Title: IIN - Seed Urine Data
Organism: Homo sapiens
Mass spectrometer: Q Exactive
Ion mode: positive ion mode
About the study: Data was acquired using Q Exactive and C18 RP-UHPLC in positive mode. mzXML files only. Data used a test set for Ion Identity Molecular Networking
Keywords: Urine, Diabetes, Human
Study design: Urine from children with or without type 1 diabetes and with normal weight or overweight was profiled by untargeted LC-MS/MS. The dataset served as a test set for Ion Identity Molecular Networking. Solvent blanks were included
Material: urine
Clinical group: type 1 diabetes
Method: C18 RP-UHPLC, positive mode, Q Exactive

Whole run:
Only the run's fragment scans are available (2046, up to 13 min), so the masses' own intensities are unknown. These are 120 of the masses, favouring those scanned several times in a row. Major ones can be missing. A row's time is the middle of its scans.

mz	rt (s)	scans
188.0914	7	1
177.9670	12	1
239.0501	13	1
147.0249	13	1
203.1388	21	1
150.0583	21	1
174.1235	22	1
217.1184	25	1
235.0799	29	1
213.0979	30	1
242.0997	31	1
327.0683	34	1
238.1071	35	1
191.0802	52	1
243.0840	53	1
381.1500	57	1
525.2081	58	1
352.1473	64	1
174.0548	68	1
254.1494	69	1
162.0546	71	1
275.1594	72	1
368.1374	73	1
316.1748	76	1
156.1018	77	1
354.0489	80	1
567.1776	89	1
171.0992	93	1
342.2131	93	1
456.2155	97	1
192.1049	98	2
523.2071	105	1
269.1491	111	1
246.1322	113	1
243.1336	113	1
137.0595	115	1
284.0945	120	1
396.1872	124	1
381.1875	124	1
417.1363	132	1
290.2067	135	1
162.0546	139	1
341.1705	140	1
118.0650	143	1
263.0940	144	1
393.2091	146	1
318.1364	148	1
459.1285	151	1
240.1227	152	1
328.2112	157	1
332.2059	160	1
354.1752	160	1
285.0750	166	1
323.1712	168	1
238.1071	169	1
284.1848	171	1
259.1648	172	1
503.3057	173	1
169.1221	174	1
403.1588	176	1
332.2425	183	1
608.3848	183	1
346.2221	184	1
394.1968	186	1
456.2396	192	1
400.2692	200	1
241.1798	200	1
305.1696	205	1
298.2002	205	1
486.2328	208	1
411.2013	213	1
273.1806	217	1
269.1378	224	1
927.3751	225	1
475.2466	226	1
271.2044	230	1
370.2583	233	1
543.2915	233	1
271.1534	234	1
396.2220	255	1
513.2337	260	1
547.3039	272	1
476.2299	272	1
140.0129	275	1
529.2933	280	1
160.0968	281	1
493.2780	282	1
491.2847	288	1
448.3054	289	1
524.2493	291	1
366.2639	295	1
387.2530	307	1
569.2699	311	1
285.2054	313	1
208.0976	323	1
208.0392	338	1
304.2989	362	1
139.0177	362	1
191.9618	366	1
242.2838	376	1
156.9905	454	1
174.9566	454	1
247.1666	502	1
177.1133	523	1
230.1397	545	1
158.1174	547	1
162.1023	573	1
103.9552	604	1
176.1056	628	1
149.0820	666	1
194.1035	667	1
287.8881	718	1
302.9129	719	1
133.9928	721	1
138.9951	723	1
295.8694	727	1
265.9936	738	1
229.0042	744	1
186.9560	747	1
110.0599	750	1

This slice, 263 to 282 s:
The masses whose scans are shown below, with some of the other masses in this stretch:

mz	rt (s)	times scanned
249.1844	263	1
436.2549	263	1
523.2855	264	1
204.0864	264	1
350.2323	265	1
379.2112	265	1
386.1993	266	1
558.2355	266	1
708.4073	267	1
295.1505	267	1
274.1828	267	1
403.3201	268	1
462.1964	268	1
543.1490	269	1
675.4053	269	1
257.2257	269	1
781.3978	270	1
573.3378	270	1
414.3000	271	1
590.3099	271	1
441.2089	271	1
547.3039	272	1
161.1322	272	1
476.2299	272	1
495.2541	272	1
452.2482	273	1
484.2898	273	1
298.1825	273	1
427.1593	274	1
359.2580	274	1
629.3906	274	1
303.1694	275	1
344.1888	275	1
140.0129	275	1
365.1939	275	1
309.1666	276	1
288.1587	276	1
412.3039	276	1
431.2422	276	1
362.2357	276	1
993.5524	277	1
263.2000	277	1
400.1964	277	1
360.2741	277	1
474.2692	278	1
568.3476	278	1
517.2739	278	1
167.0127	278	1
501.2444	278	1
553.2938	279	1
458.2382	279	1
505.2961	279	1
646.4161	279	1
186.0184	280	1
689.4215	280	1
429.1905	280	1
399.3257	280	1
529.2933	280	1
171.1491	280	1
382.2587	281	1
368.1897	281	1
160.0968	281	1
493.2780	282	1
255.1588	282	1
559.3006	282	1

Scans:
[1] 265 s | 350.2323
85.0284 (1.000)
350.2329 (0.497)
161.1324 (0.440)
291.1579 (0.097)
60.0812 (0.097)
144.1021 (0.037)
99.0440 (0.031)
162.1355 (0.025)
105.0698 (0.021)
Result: Composition C20H32NO4+; not identified further. Confidence 1.00. Class: Fatty Acyls.
Peak assignments:
  m/z 60.0812 C3H10N+
  m/z 85.0284 C4H5O2+
  m/z 161.1324 C12H17+
  m/z 291.1579 C17H23O4+ (loss of C3H9N)
  m/z 350.2329 C20H32NO4+ precursor

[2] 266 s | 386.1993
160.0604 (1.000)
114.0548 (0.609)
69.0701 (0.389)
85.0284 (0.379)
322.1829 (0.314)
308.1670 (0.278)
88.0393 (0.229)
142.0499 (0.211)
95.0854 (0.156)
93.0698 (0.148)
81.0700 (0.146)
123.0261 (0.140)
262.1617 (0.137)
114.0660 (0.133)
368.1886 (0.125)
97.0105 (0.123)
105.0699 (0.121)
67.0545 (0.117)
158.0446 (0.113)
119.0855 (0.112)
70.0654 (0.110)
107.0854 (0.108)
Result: Ion formula probably C19H32NO5S+. Confidence 0.81.
Peak assignments:
  m/z 67.0545 C5H7+
  m/z 69.0701 C5H9+
  m/z 70.0654 C4H8N+
  m/z 81.0700 C6H9+
  m/z 85.0284 C4H5O2+
  m/z 88.0393 C3H6NO2+
  m/z 93.0698 C7H9+
  m/z 95.0854 C7H11+
  m/z 97.0105 C5H5S+
  m/z 105.0699 C8H9+
  m/z 107.0854 C8H11+
  m/z 114.0548 C5H8NO2+
  m/z 119.0855 C9H11+
  m/z 123.0261 C7H7S+
  m/z 142.0499 C6H8NO3+
  m/z 158.0446 C6H8NO4+
  m/z 160.0604 C6H10NO4+
  m/z 262.1617 C16H24NS+
  m/z 308.1670 C17H26NO2S+ (loss of C2H6O3)
  m/z 322.1829 C18H28NO2S+ (loss of CH2O2 + H2O)
  m/z 368.1886 C19H30NO4S+ (loss of H2O)

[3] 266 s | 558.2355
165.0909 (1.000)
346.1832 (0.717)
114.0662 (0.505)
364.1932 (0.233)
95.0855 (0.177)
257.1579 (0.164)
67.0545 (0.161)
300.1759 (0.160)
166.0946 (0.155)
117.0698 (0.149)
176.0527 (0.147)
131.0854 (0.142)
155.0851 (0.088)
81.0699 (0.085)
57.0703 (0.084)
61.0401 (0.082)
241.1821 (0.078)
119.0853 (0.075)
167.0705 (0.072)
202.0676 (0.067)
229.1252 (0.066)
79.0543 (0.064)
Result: Small ions: 167.0705 C9H11O3+, 155.0851 C12H11+, 131.0854 C10H11+, 119.0853 C9H11+, 117.0698 C9H9+, 114.0662 C4H8N3O+, 95.0855 C7H11+, 81.0699 C6H9+, 79.0543 C6H7+, 67.0545 C5H7+, 57.0703 C4H9+.

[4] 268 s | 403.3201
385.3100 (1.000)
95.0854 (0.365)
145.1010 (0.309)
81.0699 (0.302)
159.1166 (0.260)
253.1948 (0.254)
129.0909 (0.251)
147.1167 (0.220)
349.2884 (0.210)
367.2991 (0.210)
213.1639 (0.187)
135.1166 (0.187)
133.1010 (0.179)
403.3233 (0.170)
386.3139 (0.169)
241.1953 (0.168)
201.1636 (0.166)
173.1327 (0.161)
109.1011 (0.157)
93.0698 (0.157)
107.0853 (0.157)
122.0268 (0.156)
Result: Composition C26H43O3+; not identified further. Confidence 1.00.
Peak assignments:
  m/z 81.0699 C6H9+
  m/z 93.0698 C7H9+
  m/z 95.0854 C7H11+
  m/z 107.0853 C8H11+
  m/z 109.1011 C8H13+
  m/z 129.0909 C7H13O2+
  m/z 133.1010 C10H13+
  m/z 135.1166 C10H15+
  m/z 145.1010 C11H13+
  m/z 147.1167 C11H15+
  m/z 159.1166 C12H15+
  m/z 173.1327 C13H17+
  m/z 201.1636 C15H21+
  m/z 213.1639 C16H21+
  m/z 241.1953 C18H25+
  m/z 349.2884 C26H37+ (loss of 3 H2O)
  m/z 367.2991 C26H39O+ (loss of 2 H2O)
  m/z 385.3100 C26H41O2+ (loss of H2O)
  m/z 403.3233 C26H43O3+ precursor

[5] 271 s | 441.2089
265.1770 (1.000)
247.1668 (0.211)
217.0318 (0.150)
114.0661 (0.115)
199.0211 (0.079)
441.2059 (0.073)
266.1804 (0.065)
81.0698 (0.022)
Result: Ion C20H34NaO9+, likely [M+Na]+ of C20H34O9; structure open. Confidence 0.96.
Peak assignments:
  m/z 199.0211 C6H8NaO6+
  m/z 217.0318 C6H10NaO7+
  m/z 247.1668 C14H24NaO2+
  m/z 265.1770 C14H26NaO3+
  m/z 441.2059 C20H34NaO9+ precursor

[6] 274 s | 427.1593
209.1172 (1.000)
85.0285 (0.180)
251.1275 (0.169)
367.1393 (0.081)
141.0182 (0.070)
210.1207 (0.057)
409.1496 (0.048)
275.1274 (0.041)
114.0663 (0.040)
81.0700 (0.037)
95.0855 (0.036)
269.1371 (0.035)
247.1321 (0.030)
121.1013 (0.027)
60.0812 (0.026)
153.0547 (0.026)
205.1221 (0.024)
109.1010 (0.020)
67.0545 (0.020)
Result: Composition C20H27O10+; not identified further. Confidence 0.98.
Peak assignments:
  m/z 85.0285 C4H5O2+
  m/z 141.0182 C6H5O4+
  m/z 209.1172 C12H17O3+
  m/z 251.1275 C14H19O4+
  m/z 275.1274 C16H19O4+
  m/z 367.1393 C18H23O8+ (loss of C2H4O2)
  m/z 409.1496 C20H25O9+ (loss of H2O)

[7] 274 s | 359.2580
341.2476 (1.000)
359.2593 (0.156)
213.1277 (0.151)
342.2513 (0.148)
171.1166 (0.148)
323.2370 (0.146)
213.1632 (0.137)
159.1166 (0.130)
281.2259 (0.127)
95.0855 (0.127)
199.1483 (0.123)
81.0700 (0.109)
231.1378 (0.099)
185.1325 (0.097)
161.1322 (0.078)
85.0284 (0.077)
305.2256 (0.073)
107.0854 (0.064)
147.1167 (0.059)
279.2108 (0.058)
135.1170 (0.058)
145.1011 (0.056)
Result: Composition C23H35O3+; not identified further. Confidence 1.00. Class: Steroids and steroid derivatives.
Peak assignments:
  m/z 81.0700 C6H9+
  m/z 85.0284 C4H5O2+
  m/z 95.0855 C7H11+
  m/z 107.0854 C8H11+
  m/z 135.1170 C10H15+
  m/z 145.1011 C11H13+
  m/z 147.1167 C11H15+
  m/z 159.1166 C12H15+
  m/z 161.1322 C12H17+
  m/z 171.1166 C13H15+
  m/z 185.1325 C14H17+
  m/z 199.1483 C15H19+
  m/z 213.1277 C15H17O+
  m/z 213.1632 C16H21+
  m/z 231.1378 C15H19O2+
  m/z 279.2108 C21H27+
  m/z 281.2259 C21H29+ (loss of C2H6O3)
  m/z 305.2256 C23H29+ (loss of 3 H2O)
  m/z 323.2370 C23H31O+ (loss of 2 H2O)
  m/z 341.2476 C23H33O2+ (loss of H2O)
  m/z 359.2593 C23H35O3+ precursor

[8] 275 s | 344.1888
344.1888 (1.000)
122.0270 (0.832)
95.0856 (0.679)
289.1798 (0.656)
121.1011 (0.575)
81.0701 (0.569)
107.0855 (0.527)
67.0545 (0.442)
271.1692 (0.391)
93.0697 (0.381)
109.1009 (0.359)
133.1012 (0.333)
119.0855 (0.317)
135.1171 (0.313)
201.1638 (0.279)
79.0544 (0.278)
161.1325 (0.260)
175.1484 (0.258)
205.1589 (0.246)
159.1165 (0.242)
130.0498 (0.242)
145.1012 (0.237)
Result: Composition C17H30NO4S+; not identified further. This scan alone may not settle the call. Confidence 0.92.
Peak assignments:
  m/z 67.0545 C5H7+
  m/z 79.0544 C6H7+
  m/z 81.0701 C6H9+
  m/z 93.0697 C7H9+
  m/z 95.0856 C7H11+
  m/z 107.0855 C8H11+
  m/z 109.1009 C8H13+
  m/z 119.0855 C9H11+
  m/z 121.1011 C9H13+
  m/z 122.0270 C3H8NO2S+
  m/z 130.0498 C5H8NO3+
  m/z 133.1012 C10H13+
  m/z 135.1171 C10H15+
  m/z 145.1012 C11H13+
  m/z 159.1165 C12H15+
  m/z 161.1325 C12H17+
  m/z 175.1484 C13H19+
  m/z 201.1638 C15H21+
  m/z 205.1589 C14H21O+
  m/z 344.1888 C17H30NO4S+ precursor

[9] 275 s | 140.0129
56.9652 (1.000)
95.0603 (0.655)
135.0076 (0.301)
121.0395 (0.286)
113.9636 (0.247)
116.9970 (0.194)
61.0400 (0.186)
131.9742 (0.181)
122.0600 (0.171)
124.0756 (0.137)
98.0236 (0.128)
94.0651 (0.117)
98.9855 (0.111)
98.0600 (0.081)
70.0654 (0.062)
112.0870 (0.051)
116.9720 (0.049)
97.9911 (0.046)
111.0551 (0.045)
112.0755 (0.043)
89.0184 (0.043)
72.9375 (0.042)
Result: Unassigned.

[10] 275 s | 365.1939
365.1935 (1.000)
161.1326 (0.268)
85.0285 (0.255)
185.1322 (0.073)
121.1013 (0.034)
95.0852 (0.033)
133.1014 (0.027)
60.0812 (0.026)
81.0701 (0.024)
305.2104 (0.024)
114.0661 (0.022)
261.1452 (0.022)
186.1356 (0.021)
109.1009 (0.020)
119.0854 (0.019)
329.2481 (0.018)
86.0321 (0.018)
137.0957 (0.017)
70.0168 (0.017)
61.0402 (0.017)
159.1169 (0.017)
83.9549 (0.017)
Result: Small ions: 161.1326 C12H17+, 159.1169 C12H15+, 137.0957 C9H13O+, 133.1014 C10H13+, 121.1013 C9H13+, 119.0854 C9H11+, 114.0661 C4H8N3O+, 109.1009 C8H13+, 95.0852 C7H11+, 85.0285 C4H5O2+, 81.0701 C6H9+, 60.0812 C3H10N+.

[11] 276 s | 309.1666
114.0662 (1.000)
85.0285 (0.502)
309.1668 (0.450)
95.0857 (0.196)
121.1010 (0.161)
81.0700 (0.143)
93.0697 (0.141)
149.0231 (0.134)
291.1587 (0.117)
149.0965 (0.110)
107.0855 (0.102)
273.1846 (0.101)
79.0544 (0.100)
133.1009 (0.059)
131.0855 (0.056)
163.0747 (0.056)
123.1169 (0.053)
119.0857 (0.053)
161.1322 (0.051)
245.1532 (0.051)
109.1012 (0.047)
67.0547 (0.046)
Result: Ion formula probably C15H26NaO5+. Confidence 0.56.
Peak assignments:
  m/z 67.0547 C5H7+
  m/z 79.0544 C6H7+
  m/z 81.0700 C6H9+
  m/z 85.0285 C4H5O2+
  m/z 93.0697 C7H9+
  m/z 95.0857 C7H11+
  m/z 107.0855 C8H11+
  m/z 109.1012 C8H13+
  m/z 119.0857 C9H11+
  m/z 121.1010 C9H13+
  m/z 123.1169 C9H15+
  m/z 131.0855 C10H11+
  m/z 133.1009 C10H13+
  m/z 149.0965 C10H13O+
  m/z 161.1322 C12H17+
  m/z 163.0747 C10H11O2+
  m/z 309.1668 C15H26NaO5+ precursor

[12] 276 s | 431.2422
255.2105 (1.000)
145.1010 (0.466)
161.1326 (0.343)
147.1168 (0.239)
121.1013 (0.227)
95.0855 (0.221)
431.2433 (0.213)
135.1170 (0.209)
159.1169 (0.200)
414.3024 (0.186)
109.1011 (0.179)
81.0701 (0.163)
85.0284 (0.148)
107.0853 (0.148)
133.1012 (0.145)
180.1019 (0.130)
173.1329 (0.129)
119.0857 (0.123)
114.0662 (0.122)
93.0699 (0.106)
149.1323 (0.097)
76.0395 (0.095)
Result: [M+H-2H2O]+ of C25H38O8; probably Androsterone glucuronide, CC12CCC3C(CCC4CC(OC5OC(C(=O)O)C(O)C(O)C5O)CCC43C)C1CCC2=O or a near isomer. Confidence 0.78. Class: Steroids and steroid derivatives.
Peak assignments:
  m/z 81.0701 C6H9+
  m/z 85.0284 C4H5O2+
  m/z 93.0699 C7H9+
  m/z 95.0855 C7H11+
  m/z 107.0853 C8H11+
  m/z 109.1011 C8H13+
  m/z 119.0857 C9H11+
  m/z 121.1013 C9H13+
  m/z 133.1012 C10H13+
  m/z 135.1170 C10H15+
  m/z 145.1010 C11H13+
  m/z 147.1168 C11H15+
  m/z 149.1323 C11H17+
  m/z 159.1169 C12H15+
  m/z 161.1326 C12H17+
  m/z 173.1329 C13H17+
  m/z 255.2105 C19H27+
  m/z 431.2433 C25H35O6+ precursor

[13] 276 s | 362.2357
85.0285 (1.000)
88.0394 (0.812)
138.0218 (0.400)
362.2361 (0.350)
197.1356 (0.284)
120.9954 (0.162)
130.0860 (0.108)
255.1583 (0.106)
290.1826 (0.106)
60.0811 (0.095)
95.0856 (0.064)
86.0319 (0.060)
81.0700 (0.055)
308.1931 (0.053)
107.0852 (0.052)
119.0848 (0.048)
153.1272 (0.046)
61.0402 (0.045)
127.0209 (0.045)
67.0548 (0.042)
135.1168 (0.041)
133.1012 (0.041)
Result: Ion formula probably C18H36NO4S+. This scan alone may not settle the call. Confidence 0.79.
Ranked candidates for C18H36NO4S [M]+:
  C[N+](C)(C)CC(CC(=O)O)OC(=O)CCCCCCCCCCS (in silico) 0.06
  CSCCCCCCCCCC(=O)OC(CC(=O)O)C[N+](C)(C)C (in silico) 0.06
  other 0.88
Peak assignments:
  m/z 60.0811 C3H10N+
  m/z 67.0548 C5H7+
  m/z 81.0700 C6H9+
  m/z 85.0285 C4H5O2+
  m/z 88.0394 C3H6NO2+
  m/z 95.0856 C7H11+
  m/z 107.0852 C8H11+
  m/z 119.0848 C9H11+
  m/z 120.9954 C3H5O3S+
  m/z 127.0209 C6H7OS+
  m/z 130.0860 C6H12NO2+
  m/z 133.1012 C10H13+
  m/z 135.1168 C10H15+
  m/z 138.0218 C3H8NO3S+
  m/z 153.1272 C10H17O+
  m/z 197.1356 C12H21S+
  m/z 255.1583 C14H23O4+
  m/z 362.2361 C18H36NO4S+ precursor

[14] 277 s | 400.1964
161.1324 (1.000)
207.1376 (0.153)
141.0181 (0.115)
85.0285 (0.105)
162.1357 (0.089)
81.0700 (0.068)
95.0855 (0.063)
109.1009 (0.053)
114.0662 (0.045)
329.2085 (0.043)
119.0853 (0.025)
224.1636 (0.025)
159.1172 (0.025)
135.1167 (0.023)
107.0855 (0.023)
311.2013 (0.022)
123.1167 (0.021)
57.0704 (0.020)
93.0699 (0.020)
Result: [M+NH4]+ of C19H26O8; a weak lead is CC(C)Cc1ccc(C(C)C(=O)OC2OC(C(=O)O)C(O)C(O)C2O)cc1 or something close to it. Confidence 0.67. Class: Organooxygen compounds.
Peak assignments:
  m/z 81.0700 C6H9+
  m/z 85.0285 C4H5O2+
  m/z 95.0855 C7H11+
  m/z 109.1009 C8H13+
  m/z 141.0181 C6H5O4+
  m/z 161.1324 C12H17+
  m/z 207.1376 C13H19O2+

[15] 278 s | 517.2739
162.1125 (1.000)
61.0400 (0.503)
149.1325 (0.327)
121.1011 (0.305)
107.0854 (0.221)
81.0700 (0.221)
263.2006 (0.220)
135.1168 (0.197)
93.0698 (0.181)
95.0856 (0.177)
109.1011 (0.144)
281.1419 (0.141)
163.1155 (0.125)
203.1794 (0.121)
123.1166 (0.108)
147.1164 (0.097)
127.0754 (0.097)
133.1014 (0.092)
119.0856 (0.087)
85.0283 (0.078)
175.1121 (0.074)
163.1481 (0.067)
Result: Small ions: 163.1481 C12H19+, 162.1125 C7H16NO3+, 149.1325 C11H17+, 147.1164 C11H15+, 135.1168 C10H15+, 133.1014 C10H13+, 127.0754 C7H11O2+, 123.1166 C9H15+, 121.1011 C9H13+, 119.0856 C9H11+, 109.1011 C8H13+, 107.0854 C8H11+, 95.0856 C7H11+, 93.0698 C7H9+, 85.0283 C4H5O2+, 81.0700 C6H9+. Tentative formulas, best first: C24H41N2O10+ 0.19.

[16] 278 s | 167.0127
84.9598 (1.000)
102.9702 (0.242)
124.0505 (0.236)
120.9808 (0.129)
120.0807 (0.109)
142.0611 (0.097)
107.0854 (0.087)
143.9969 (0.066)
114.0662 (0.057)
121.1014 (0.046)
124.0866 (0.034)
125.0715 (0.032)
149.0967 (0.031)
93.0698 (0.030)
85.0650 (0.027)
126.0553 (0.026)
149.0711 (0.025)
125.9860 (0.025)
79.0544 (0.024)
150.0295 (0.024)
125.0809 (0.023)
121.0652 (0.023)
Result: Likely inorganic or metal-containing ion. This scan alone may not settle the call. Confidence 0.78.

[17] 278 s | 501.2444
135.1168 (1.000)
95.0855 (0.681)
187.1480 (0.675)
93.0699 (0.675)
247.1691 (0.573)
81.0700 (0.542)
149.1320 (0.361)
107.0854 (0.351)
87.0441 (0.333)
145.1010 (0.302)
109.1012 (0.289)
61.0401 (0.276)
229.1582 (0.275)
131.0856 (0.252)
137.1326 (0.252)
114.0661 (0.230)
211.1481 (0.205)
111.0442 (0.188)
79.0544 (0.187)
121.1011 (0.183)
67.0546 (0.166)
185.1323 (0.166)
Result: Ion formula probably C26H38NaO8+. Another ion of the same compound would help confirm this. Confidence 0.57.
Peak assignments:
  m/z 67.0546 C5H7+
  m/z 79.0544 C6H7+
  m/z 81.0700 C6H9+
  m/z 87.0441 C4H7O2+
  m/z 93.0699 C7H9+
  m/z 95.0855 C7H11+
  m/z 107.0854 C8H11+
  m/z 109.1012 C8H13+
  m/z 111.0442 C6H7O2+
  m/z 121.1011 C9H13+
  m/z 131.0856 C10H11+
  m/z 135.1168 C10H15+
  m/z 137.1326 C10H17+
  m/z 145.1010 C11H13+
  m/z 149.1320 C11H17+
  m/z 185.1323 C14H17+
  m/z 187.1480 C14H19+
  m/z 211.1481 C16H19+
  m/z 229.1582 C16H21O+
  m/z 247.1691 C16H23O2+

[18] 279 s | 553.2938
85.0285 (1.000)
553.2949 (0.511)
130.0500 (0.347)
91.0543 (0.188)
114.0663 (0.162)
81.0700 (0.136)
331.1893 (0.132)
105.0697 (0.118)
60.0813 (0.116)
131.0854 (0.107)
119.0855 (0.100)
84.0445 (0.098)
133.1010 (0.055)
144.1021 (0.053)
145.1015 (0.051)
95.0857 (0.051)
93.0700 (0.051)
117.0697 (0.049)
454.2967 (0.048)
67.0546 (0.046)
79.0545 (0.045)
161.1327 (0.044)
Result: Ion formula probably C28H45N2O7S+. Another ion of the same compound would help confirm this. Confidence 0.67.
Peak assignments:
  m/z 60.0813 C3H10N+
  m/z 67.0546 C5H7+
  m/z 79.0545 C6H7+
  m/z 81.0700 C6H9+
  m/z 84.0445 C4H6NO+
  m/z 85.0285 C4H5O2+
  m/z 91.0543 C7H7+
  m/z 93.0700 C7H9+
  m/z 95.0857 C7H11+
  m/z 105.0697 C8H9+
  m/z 117.0697 C9H9+
  m/z 119.0855 C9H11+
  m/z 130.0500 C5H8NO3+
  m/z 131.0854 C10H11+
  m/z 133.1010 C10H13+
  m/z 144.1021 C7H14NO2+
  m/z 145.1015 C11H13+
  m/z 161.1327 C12H17+
  m/z 331.1893 C20H27O4+
  m/z 553.2949 C28H45N2O7S+ precursor

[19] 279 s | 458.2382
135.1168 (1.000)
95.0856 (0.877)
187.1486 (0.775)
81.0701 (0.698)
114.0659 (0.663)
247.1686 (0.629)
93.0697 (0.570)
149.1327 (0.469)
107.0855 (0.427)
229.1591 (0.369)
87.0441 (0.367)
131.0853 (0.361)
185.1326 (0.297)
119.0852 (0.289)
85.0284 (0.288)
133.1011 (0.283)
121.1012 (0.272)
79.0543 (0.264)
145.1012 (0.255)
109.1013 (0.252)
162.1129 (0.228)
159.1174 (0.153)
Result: Ion formula probably C22H36NO9+. Confidence 0.63.
Peak assignments:
  m/z 79.0543 C6H7+
  m/z 81.0701 C6H9+
  m/z 85.0284 C4H5O2+
  m/z 87.0441 C4H7O2+
  m/z 93.0697 C7H9+
  m/z 95.0856 C7H11+
  m/z 107.0855 C8H11+
  m/z 109.1013 C8H13+
  m/z 119.0852 C9H11+
  m/z 121.1012 C9H13+
  m/z 131.0853 C10H11+
  m/z 133.1011 C10H13+
  m/z 135.1168 C10H15+
  m/z 145.1012 C11H13+
  m/z 149.1327 C11H17+
  m/z 159.1174 C12H15+
  m/z 162.1129 C7H16NO3+
  m/z 185.1326 C14H17+
  m/z 187.1486 C14H19+
  m/z 229.1591 C16H21O+
  m/z 247.1686 C16H23O2+

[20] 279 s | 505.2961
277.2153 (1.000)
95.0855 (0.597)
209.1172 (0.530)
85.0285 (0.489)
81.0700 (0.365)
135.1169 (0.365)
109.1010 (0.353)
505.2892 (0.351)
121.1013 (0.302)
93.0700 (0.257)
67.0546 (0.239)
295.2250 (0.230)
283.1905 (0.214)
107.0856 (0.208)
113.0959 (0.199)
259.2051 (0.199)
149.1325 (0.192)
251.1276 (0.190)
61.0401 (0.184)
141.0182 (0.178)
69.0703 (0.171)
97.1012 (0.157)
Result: Small ions: 149.1325 C11H17+, 141.0182 C6H5O4+, 135.1169 C10H15+, 121.1013 C9H13+, 113.0959 C7H13O+, 109.1010 C8H13+, 107.0856 C8H11+, 97.1012 C7H13+, 95.0855 C7H11+, 93.0700 C7H9+, 85.0285 C4H5O2+, 81.0700 C6H9+, 69.0703 C5H9+, 67.0546 C5H7+. Tentative formulas, best first: C32H41O5+ 0.11.

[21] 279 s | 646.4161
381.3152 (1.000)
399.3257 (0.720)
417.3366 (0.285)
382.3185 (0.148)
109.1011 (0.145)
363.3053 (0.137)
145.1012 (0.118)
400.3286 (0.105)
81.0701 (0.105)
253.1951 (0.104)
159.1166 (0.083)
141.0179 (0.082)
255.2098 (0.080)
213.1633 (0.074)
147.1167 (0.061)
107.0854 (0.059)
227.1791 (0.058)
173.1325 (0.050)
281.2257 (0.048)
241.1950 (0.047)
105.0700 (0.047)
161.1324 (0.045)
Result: Ion C33H60NO11+, likely [M+NH4]+ of C33H56O11; structure open.

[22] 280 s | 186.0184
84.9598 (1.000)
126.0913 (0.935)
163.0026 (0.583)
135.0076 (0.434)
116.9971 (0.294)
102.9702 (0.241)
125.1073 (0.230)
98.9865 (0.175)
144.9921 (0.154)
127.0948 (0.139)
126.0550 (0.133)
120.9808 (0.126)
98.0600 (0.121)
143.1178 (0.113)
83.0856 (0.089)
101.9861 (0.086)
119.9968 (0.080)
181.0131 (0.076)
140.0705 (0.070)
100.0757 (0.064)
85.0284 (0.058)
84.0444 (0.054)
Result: Unknown.

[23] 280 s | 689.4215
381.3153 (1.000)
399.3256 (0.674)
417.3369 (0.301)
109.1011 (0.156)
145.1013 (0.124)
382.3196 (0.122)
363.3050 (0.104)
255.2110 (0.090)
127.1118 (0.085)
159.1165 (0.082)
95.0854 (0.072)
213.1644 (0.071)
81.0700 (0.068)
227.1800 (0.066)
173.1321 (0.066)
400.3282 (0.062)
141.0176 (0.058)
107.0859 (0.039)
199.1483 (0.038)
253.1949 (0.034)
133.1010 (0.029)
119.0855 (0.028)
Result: Small ions: 173.1321 C13H17+, 159.1165 C12H15+, 145.1013 C11H13+, 127.1118 C8H15O+, 109.1011 C8H13+, 95.0854 C7H11+, 81.0700 C6H9+.

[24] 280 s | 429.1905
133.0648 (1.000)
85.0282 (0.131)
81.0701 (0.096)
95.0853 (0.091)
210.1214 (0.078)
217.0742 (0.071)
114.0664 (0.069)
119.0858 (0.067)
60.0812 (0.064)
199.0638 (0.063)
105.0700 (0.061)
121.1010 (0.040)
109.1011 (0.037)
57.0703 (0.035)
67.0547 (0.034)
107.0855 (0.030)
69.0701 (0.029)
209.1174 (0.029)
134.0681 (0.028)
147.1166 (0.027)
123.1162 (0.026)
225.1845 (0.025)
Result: Ion formula probably C24H29O7+. Confidence 0.77.
Peak assignments:
  m/z 81.0701 C6H9+
  m/z 85.0282 C4H5O2+
  m/z 95.0853 C7H11+
  m/z 105.0700 C8H9+
  m/z 119.0858 C9H11+
  m/z 133.0648 C9H9O+

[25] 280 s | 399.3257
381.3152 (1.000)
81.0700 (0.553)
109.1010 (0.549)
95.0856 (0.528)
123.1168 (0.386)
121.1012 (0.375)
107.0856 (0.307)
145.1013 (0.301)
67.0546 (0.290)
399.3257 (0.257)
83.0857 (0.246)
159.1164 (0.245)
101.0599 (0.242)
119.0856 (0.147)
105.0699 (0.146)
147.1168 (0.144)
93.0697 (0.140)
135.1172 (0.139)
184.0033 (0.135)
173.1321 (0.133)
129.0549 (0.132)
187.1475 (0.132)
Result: Composition C27H43O2+; not identified further. Confidence 1.00.
Peak assignments:
  m/z 67.0546 C5H7+
  m/z 81.0700 C6H9+
  m/z 83.0857 C6H11+
  m/z 93.0697 C7H9+
  m/z 95.0856 C7H11+
  m/z 101.0599 C5H9O2+
  m/z 105.0699 C8H9+
  m/z 107.0856 C8H11+
  m/z 109.1010 C8H13+
  m/z 119.0856 C9H11+
  m/z 121.1012 C9H13+
  m/z 123.1168 C9H15+
  m/z 135.1172 C10H15+
  m/z 145.1013 C11H13+
  m/z 147.1168 C11H15+
  m/z 159.1164 C12H15+
  m/z 173.1321 C13H17+
  m/z 187.1475 C14H19+
  m/z 381.3152 C27H41O+ (loss of H2O)
  m/z 399.3257 C27H43O2+ precursor

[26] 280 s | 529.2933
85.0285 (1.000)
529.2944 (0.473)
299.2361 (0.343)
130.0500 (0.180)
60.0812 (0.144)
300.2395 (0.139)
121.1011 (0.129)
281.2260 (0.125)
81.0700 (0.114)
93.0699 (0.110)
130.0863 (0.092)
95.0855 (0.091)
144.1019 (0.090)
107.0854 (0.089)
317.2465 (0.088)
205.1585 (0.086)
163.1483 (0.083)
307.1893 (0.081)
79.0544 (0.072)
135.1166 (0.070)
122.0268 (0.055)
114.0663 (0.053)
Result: Ion formula probably C26H45N2O7S+. Another ion of the same compound would help confirm this. Confidence 0.59.
Peak assignments:
  m/z 60.0812 C3H10N+
  m/z 79.0544 C6H7+
  m/z 81.0700 C6H9+
  m/z 85.0285 C4H5O2+
  m/z 93.0699 C7H9+
  m/z 95.0855 C7H11+
  m/z 107.0854 C8H11+
  m/z 121.1011 C9H13+
  m/z 122.0268 C3H8NO2S+
  m/z 130.0500 C5H8NO3+
  m/z 130.0863 C6H12NO2+
  m/z 135.1166 C10H15+
  m/z 144.1019 C7H14NO2+
  m/z 163.1483 C12H19+
  m/z 205.1585 C14H21O+
  m/z 281.2260 C21H29+
  m/z 299.2361 C21H31O+
  m/z 307.1893 C18H27O4+
  m/z 317.2465 C21H33O2+
  m/z 529.2944 C26H45N2O7S+ precursor

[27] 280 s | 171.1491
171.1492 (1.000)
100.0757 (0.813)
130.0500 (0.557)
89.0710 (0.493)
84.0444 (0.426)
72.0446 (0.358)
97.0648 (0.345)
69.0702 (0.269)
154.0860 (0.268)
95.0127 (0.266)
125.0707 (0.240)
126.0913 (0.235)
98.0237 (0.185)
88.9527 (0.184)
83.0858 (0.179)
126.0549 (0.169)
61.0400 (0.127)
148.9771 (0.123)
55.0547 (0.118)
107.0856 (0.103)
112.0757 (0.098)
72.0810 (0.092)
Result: Ion C9H19N2O+, likely [M+H]+ of C9H18N2O; structure open. Confidence 0.89.
Ranked candidates for C9H18N2O [M+H]+:
  3-Cyclohexyl-1,1-dimethylurea, CN(C)C(=O)NC1CCCCC1 0.12
  other 0.88
Peak assignments:
  m/z 55.0547 C4H7+
  m/z 69.0702 C5H9+
  m/z 72.0446 C3H6NO+ (loss of C6H13N)
  m/z 72.0810 C4H10N+ (loss of C5H9NO)
  m/z 83.0858 C6H11+ (loss of C3H8N2O)
  m/z 84.0444 C4H6NO+ (loss of C5H13N)
  m/z 89.0710 C3H9N2O+ (loss of C6H10)
  m/z 97.0648 C6H9O+ (loss of C3H10N2)
  m/z 100.0757 C5H10NO+ (loss of C4H9N)
  m/z 107.0856 C8H11+
  m/z 112.0757 C6H10NO+ (loss of C3H9N)
  m/z 126.0913 C7H12NO+ (loss of C2H7N)
  m/z 171.1492 C9H19N2O+ precursor

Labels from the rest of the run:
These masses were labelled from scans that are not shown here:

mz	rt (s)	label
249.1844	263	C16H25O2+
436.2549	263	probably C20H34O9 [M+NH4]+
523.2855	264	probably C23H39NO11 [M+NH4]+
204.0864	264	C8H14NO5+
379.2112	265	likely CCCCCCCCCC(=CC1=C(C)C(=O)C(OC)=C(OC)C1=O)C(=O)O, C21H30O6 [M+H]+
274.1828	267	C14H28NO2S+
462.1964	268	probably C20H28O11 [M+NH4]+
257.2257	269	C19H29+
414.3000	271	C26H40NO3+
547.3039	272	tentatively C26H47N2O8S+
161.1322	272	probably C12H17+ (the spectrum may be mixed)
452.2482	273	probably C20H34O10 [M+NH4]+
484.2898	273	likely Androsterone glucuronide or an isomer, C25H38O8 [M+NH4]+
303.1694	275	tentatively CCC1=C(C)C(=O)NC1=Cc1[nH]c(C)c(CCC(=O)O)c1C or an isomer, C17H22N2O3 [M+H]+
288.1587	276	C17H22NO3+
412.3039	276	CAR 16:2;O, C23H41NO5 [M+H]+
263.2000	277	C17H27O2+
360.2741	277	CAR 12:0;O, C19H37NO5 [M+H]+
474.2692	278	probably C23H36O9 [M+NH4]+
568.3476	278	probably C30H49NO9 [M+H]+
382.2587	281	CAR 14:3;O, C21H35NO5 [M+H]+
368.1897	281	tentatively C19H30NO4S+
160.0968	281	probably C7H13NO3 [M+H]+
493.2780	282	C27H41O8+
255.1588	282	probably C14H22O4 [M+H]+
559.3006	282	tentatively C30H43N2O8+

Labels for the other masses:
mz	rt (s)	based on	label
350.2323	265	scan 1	C20H32NO4+
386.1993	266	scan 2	tentatively C19H32NO5S+
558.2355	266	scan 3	no label
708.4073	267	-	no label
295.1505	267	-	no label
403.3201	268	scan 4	C26H43O3+
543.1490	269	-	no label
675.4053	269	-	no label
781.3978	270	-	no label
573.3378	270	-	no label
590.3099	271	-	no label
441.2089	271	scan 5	probably C20H34O9 [M+Na]+
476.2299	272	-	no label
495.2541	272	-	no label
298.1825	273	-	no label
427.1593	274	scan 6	C20H27O10+
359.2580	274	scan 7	C23H35O3+
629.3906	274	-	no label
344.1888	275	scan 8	probably C17H30NO4S+
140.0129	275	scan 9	no label
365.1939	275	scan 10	no label
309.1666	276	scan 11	tentatively C15H26NaO5+
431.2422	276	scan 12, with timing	probably [M+H-2H2O]+ of the molecule that gives 484.2898 (likely Androsterone glucuronide or an isomer)
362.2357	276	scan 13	tentatively C18H36NO4S+
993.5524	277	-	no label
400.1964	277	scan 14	tentatively CC(C)Cc1ccc(C(C)C(=O)OC2OC(C(=O)O)C(O)C(O)C2O)cc1 or an isomer, C19H26O8 [M+NH4]+
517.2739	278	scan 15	no label
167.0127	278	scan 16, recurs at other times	probably an inorganic or metal-containing ion (perhaps background, or a peak's tail)
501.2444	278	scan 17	tentatively C26H38NaO8+
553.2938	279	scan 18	tentatively C28H45N2O7S+
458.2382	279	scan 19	tentatively C22H36NO9+
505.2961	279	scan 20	no label
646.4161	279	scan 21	probably C33H56O11 [M+NH4]+
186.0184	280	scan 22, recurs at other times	no label (perhaps background, or a peak's tail)
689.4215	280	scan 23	no label
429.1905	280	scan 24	tentatively C24H29O7+
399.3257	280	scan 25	C27H43O2+
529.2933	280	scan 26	tentatively C26H45N2O7S+
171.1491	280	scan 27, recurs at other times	probably C9H18N2O [M+H]+ (perhaps background, or a peak's tail)

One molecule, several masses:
- At 273 s, 2 masses probably come from one molecule, likely Androsterone glucuronide or an isomer (C25H38O8): 484.2898 [M+NH4]+ and 431.2422 [M+H-2H2O]+.